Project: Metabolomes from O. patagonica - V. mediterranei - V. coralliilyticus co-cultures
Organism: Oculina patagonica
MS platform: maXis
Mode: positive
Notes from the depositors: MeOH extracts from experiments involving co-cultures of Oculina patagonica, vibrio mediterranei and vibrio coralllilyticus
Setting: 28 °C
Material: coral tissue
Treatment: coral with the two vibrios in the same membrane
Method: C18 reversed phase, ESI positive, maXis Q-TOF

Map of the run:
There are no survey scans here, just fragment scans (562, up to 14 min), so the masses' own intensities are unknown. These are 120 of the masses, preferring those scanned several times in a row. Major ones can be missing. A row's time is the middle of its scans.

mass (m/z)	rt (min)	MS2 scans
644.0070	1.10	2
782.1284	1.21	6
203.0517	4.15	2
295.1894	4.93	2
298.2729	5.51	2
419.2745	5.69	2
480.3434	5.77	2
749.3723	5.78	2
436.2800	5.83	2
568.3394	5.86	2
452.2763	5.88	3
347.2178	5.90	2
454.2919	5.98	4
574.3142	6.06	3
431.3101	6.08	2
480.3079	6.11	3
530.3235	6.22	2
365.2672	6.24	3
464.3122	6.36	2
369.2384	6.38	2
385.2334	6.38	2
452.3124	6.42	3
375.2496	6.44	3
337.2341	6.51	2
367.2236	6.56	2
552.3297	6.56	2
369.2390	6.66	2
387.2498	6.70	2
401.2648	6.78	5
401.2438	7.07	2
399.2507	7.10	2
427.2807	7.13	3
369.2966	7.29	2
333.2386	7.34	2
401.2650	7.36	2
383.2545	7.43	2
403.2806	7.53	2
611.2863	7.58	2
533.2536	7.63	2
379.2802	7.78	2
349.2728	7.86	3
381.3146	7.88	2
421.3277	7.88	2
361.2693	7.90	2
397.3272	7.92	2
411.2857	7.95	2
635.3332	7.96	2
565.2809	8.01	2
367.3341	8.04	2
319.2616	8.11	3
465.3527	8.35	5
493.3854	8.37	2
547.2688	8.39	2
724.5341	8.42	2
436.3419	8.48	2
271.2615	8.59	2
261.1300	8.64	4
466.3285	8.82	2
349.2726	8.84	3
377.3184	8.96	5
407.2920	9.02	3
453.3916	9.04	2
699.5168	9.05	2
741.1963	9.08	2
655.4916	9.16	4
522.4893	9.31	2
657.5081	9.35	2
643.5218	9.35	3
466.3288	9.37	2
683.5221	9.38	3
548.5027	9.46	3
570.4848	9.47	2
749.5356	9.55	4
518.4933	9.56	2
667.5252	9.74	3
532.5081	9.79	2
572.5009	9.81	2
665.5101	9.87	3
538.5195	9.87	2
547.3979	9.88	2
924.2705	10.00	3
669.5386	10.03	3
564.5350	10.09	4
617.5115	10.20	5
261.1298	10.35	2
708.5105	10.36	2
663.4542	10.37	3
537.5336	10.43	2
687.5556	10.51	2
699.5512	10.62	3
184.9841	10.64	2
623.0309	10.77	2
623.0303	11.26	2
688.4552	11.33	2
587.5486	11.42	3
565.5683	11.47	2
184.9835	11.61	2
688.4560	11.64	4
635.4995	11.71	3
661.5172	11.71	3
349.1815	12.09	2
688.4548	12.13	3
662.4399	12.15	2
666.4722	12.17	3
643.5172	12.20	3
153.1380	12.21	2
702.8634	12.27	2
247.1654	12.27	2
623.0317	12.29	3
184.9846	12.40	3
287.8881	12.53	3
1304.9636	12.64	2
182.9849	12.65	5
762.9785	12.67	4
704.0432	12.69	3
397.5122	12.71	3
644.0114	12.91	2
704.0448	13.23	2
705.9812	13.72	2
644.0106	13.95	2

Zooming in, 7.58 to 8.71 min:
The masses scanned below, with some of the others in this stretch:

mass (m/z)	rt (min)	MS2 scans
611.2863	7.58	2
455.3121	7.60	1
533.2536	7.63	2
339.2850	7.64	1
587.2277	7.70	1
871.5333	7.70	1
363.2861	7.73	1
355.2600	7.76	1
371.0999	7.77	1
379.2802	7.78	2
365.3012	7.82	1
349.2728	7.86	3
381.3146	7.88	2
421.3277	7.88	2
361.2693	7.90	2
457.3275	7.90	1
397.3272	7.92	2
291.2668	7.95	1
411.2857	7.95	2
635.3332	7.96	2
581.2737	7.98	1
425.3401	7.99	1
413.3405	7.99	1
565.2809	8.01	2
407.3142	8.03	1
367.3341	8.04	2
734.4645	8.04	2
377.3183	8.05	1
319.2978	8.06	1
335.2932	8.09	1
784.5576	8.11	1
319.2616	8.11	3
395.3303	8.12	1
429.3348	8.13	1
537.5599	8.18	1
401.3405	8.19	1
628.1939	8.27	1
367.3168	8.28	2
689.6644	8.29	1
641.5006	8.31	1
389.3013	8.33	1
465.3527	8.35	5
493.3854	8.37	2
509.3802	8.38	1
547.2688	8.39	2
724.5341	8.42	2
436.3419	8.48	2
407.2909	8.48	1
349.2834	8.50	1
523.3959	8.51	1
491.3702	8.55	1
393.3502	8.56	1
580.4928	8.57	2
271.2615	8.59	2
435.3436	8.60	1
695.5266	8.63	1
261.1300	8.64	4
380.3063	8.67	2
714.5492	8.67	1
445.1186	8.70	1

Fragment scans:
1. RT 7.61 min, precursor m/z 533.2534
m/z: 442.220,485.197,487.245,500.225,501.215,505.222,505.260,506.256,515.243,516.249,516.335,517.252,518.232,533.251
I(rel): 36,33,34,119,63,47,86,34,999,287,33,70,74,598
Tentative composition C33H33N4O3+. Estimated probability 0.60.
Peak assignments:
- 533.251 C33H33N4O3+ precursor
- 515.243 C33H31N4O2+ (H2O lost)
- 505.260 C32H33N4O2+ (CO lost)
- 505.222 C31H29N4O3+ (C2H4 lost)

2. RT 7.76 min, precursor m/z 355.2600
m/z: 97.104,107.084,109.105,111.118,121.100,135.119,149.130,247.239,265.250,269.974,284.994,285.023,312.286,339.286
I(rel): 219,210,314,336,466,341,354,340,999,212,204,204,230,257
By mass alone: 111.118 C8H15+. No confident formula. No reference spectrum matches.

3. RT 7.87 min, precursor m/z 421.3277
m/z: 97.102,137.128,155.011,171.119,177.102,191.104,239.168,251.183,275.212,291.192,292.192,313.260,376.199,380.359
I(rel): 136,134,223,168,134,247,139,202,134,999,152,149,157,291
By mass alone: 97.102 C7H13+. No confident formula. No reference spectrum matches.

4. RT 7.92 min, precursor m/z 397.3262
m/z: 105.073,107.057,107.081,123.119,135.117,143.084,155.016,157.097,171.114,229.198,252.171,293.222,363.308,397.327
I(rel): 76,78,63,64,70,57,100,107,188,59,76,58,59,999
By mass alone: 135.117 C10H15+. No confident formula. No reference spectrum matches.

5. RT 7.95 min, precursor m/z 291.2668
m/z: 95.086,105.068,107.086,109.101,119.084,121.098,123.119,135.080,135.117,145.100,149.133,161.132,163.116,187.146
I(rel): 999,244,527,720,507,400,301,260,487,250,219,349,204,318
Ion formula C20H35O+; adduct and structure open. Some main peaks are unassigned, so the spectrum may be mixed.

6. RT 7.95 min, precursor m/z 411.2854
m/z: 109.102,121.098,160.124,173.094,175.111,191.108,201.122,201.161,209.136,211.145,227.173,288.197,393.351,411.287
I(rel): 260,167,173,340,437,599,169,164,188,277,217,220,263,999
By mass alone: 109.102 C8H13+. No confident formula. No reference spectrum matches.

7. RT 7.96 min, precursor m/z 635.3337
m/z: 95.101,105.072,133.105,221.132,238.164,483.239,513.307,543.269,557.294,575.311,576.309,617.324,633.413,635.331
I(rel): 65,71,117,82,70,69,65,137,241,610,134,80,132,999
Mass differences fit H2O to 617.324, C2H4O2 to 575.311. Tentative formulas, best first: C33H51N2O8S+, score 0.11. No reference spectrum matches.

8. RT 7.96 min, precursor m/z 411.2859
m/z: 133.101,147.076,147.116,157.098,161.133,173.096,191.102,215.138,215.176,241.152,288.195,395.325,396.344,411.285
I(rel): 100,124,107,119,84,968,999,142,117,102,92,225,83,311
By mass alone: 161.133 C12H17+. Tentative formulas, best first: C22H39N2O5+, score 0.22. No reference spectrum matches.

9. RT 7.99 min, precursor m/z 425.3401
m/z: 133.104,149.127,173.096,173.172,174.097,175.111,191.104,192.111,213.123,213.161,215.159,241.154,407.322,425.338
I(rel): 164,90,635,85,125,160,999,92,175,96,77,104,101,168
Ion formula C29H45O2+; adduct and structure open. Some main peaks are unassigned, so the spectrum may be mixed.

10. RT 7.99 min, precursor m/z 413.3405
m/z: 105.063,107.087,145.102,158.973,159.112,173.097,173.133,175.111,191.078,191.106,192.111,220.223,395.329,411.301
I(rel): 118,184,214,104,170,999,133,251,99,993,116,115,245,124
Ion formula C28H45O2+; adduct and structure open. Estimated probability 0.99.
Peak assignments:
- 395.329 C28H43O+ (H2O lost)
- 191.106 C12H15O2+
- 175.111 C12H15O+
- 173.133 C13H17+
- 173.097 C12H13O+
- 145.102 C11H13+
- 107.087 C8H11+
Structure candidates for C28H44O2 [M+H]+, most likely first:
- 1alpha-hydroxyvitamin D2, C=C1C(=CC=C2CCCC3(C)C2CCC3C(C)C=CC(C)C(C)C)CC(O)CC1O: 25%
- something else: 75%

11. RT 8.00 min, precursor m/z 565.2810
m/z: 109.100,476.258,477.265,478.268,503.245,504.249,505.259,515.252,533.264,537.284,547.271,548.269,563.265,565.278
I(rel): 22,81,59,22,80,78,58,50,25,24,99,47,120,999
Tentative composition C34H37N4O4+. Estimated probability 0.59. Class: Tetrapyrroles and derivatives.
Peak assignments:
- 565.278 C34H37N4O4+ precursor
- 547.271 C34H35N4O3+ (H2O lost)
- 537.284 C33H37N4O3+ (CO lost)
- 505.259 C32H33N4O2+ (C2H4O2 lost)
- 503.245 C32H31N4O2+ (C2H6O2 lost)
- 477.265 C31H33N4O+ (C3H4O3 lost)
- 109.100 C8H13+
Structure candidates for C34H36N4O4 [M+H]+, most likely first:
- C=CC1=C(C)c2cc3[nH]c(cc4nc(cc5[nH]c(cc1n2)c(C)c5C=C)C(C)=C4CCC(O)O)c(CCC(=O)O)c3C: 6%
- C=Cc1c2[nH]c(c1C)C=c1[nH]c(c(CCC(=O)O)c1C)=Cc1[nH]c(c(C)c1CCC(=O)O)C=c1[nH]c(c(C)c1C=C)=C2: 4%
- something else: 90%

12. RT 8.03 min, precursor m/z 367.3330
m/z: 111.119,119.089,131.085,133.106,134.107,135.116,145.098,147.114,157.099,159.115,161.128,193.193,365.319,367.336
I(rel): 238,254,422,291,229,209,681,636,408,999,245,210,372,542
Ion formula C27H43+; adduct and structure open. This scan alone may not settle the call. Some main peaks are unassigned, so the spectrum may be mixed.

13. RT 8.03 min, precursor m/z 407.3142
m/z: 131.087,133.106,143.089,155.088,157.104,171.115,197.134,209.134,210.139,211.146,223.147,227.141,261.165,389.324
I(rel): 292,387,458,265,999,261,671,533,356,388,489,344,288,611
By mass alone: 131.087 C10H11+. No confident formula. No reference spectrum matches.

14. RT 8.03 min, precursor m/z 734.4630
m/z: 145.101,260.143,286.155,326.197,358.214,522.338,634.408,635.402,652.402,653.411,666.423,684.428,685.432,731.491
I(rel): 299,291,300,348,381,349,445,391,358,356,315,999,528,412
No confident formula. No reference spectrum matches.

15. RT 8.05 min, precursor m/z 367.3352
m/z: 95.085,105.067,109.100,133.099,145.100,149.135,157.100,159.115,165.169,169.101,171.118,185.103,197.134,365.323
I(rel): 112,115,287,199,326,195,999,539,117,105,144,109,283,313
Ion formula C27H43+; adduct and structure open. This scan alone may not settle the call.

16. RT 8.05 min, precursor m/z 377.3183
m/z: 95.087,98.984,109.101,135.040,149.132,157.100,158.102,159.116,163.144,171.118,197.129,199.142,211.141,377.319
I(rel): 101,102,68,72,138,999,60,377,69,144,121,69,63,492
Ion formula C28H41+; adduct and structure open. This scan alone may not settle the call.

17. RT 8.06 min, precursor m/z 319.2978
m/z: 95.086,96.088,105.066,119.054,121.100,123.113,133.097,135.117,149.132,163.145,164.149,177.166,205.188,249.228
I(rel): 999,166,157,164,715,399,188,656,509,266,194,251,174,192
Tentative composition C22H39O+. This scan alone may not settle the call. Some main peaks are unassigned, so the spectrum may be mixed.

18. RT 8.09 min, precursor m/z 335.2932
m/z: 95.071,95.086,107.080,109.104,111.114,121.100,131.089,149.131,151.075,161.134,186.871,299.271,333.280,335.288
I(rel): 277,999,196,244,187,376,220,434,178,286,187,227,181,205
Tentative composition C22H39O2+. Some main peaks are unassigned, so the spectrum may be mixed.

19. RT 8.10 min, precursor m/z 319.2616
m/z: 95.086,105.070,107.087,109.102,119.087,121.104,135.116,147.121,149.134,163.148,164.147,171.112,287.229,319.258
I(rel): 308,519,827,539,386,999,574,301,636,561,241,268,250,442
Tentative composition C21H35O2+. Estimated probability 0.82.
Peak assignments:
- 163.148 C12H19+
- 149.134 C11H17+
- 135.116 C10H15+
- 109.102 C8H13+
- 107.087 C8H11+
- 105.070 C8H9+
- 95.086 C7H11+
Structure candidates for C21H34O2 [M+H]+, most likely first:
- CC(=O)OC1CCC2C3CCC4CCCCC4(C)C3CCC12C: 14%
- something else: 86%

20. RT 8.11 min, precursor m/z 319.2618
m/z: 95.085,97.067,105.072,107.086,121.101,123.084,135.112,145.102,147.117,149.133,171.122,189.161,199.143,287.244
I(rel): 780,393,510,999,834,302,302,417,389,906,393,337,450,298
Tentative composition C21H35O2+. Some main peaks are unassigned, so the spectrum may be mixed.

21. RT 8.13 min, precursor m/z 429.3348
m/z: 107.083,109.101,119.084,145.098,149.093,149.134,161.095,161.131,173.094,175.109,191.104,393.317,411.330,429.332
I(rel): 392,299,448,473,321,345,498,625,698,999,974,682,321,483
Ion formula C28H45O3+; adduct and structure open. This scan alone may not settle the call. Some main peaks are unassigned, so the spectrum may be mixed.

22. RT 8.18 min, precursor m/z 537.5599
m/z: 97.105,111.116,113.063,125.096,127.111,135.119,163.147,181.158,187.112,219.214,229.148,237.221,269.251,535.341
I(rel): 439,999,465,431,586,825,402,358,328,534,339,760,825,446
Tentative composition C36H73O2+. Some main peaks are unassigned, so the spectrum may be mixed.

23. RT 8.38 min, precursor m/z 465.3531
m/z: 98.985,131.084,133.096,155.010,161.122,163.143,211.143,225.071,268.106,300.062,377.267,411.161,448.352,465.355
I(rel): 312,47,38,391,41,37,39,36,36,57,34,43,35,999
By mass alone: 163.143 C7H19N2O2+, 133.096 C5H13N2O2+. No confident formula. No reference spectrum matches.

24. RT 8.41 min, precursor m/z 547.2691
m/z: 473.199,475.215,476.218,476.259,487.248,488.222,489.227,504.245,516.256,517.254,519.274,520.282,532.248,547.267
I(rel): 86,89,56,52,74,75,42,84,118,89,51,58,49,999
Mass differences fit CO to 519.274, C2H4O2 to 487.248. No confident formula. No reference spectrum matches.

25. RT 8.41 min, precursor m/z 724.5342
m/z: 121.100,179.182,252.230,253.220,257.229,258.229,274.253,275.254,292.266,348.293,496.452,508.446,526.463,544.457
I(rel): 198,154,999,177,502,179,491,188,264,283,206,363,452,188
Tentative composition C41H74NO9+. Estimated probability 0.62.
Peak assignments:
- 544.457 C31H62NO6+
- 526.463 C35H60NO2+
- 496.452 C34H58NO+
- 292.266 C19H34NO+
- 274.253 C19H32N+
- 257.229 C19H29+
- 121.100 C9H13+

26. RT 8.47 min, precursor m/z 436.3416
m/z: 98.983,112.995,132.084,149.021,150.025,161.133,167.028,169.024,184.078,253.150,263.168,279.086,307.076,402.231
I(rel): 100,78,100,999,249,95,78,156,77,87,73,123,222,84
Tentative composition C26H46NO4+. This scan alone may not settle the call. Some main peaks are unassigned, so the spectrum may be mixed.

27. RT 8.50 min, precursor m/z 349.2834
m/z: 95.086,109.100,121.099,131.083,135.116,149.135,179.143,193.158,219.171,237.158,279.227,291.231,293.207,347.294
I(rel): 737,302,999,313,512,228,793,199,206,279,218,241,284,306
By mass alone: 95.086 C7H11+. No confident formula. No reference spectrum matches.

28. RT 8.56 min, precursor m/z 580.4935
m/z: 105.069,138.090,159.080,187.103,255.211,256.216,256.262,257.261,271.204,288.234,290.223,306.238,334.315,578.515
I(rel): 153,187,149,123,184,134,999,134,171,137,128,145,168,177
Tentative composition C35H66NO5+. Estimated probability 0.59.
Peak assignments:
- 288.234 C19H30NO+
- 271.204 C19H27O+
- 256.262 C16H34NO+
- 255.211 C19H27+
- 159.080 C11H11O+
- 138.090 C8H12NO+

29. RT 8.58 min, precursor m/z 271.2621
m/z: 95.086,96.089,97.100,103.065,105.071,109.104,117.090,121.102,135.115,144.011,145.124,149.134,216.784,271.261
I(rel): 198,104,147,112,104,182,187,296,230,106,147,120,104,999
Ion formula C17H35O2+; adduct and structure open.

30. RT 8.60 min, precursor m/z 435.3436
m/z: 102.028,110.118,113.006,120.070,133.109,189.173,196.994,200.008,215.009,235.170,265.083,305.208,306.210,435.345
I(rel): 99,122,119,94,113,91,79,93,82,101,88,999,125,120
Tentative formulas, best first: C22H47N2O6+, score 0.15. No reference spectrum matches.

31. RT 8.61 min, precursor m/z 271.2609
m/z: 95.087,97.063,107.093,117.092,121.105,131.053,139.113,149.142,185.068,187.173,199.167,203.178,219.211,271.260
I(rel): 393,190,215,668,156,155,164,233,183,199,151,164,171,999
No confident formula. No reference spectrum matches.

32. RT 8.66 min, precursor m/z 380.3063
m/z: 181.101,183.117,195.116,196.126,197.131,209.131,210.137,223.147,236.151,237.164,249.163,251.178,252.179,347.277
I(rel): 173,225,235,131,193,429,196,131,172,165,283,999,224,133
Tentative formulas, best first: C25H38N3+, score 0.28. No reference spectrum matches.

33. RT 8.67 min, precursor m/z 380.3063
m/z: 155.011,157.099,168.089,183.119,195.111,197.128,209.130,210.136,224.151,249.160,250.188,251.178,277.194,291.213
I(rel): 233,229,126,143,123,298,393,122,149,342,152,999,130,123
No confident formula. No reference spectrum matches.

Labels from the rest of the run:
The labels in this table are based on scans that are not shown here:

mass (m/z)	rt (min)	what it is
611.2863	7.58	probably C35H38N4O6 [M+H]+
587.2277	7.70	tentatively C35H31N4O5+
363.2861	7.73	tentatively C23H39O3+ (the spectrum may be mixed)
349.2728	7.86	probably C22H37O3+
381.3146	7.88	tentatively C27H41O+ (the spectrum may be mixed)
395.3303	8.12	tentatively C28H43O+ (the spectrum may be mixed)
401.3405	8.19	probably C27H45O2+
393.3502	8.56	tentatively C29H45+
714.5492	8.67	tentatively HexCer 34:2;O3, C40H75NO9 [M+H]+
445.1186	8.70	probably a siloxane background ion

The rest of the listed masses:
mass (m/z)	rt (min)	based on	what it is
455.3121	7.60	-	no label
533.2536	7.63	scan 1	tentatively C33H33N4O3+
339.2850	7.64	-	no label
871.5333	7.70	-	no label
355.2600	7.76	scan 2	no label
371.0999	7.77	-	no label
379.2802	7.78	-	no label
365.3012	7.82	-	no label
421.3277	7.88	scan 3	no label
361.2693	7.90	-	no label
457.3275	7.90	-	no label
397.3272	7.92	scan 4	no label
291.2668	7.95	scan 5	probably C20H35O+ (the spectrum may be mixed)
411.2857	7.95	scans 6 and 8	no label
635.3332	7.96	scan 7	no label
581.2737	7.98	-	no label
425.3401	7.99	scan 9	probably C29H45O2+ (the spectrum may be mixed)
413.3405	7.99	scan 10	C28H45O2+
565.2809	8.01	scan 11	tentatively C34H37N4O4+
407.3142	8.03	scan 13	no label
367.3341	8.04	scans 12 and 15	probably C27H43+ (the spectrum may be mixed)
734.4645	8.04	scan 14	no label
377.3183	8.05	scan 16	probably C28H41+
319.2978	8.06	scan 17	tentatively C22H39O+ (the spectrum may be mixed)
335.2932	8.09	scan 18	tentatively C22H39O2+ (the spectrum may be mixed)
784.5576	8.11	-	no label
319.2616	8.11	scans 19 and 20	tentatively C21H35O2+
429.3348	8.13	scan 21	probably C28H45O3+ (the spectrum may be mixed)
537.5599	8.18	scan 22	tentatively C36H73O2+ (the spectrum may be mixed)
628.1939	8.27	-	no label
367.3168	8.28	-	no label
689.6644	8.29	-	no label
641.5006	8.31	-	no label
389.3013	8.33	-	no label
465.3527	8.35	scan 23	no label
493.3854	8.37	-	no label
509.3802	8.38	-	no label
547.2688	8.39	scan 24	no label
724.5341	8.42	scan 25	tentatively C41H74NO9+
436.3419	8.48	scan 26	tentatively C26H46NO4+ (the spectrum may be mixed)
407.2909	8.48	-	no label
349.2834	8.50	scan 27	no label
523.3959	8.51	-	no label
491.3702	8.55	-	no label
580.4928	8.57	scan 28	tentatively C35H66NO5+
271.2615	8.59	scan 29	probably C17H35O2+
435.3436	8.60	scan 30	no label
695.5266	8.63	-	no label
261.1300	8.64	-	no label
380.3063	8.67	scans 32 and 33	no label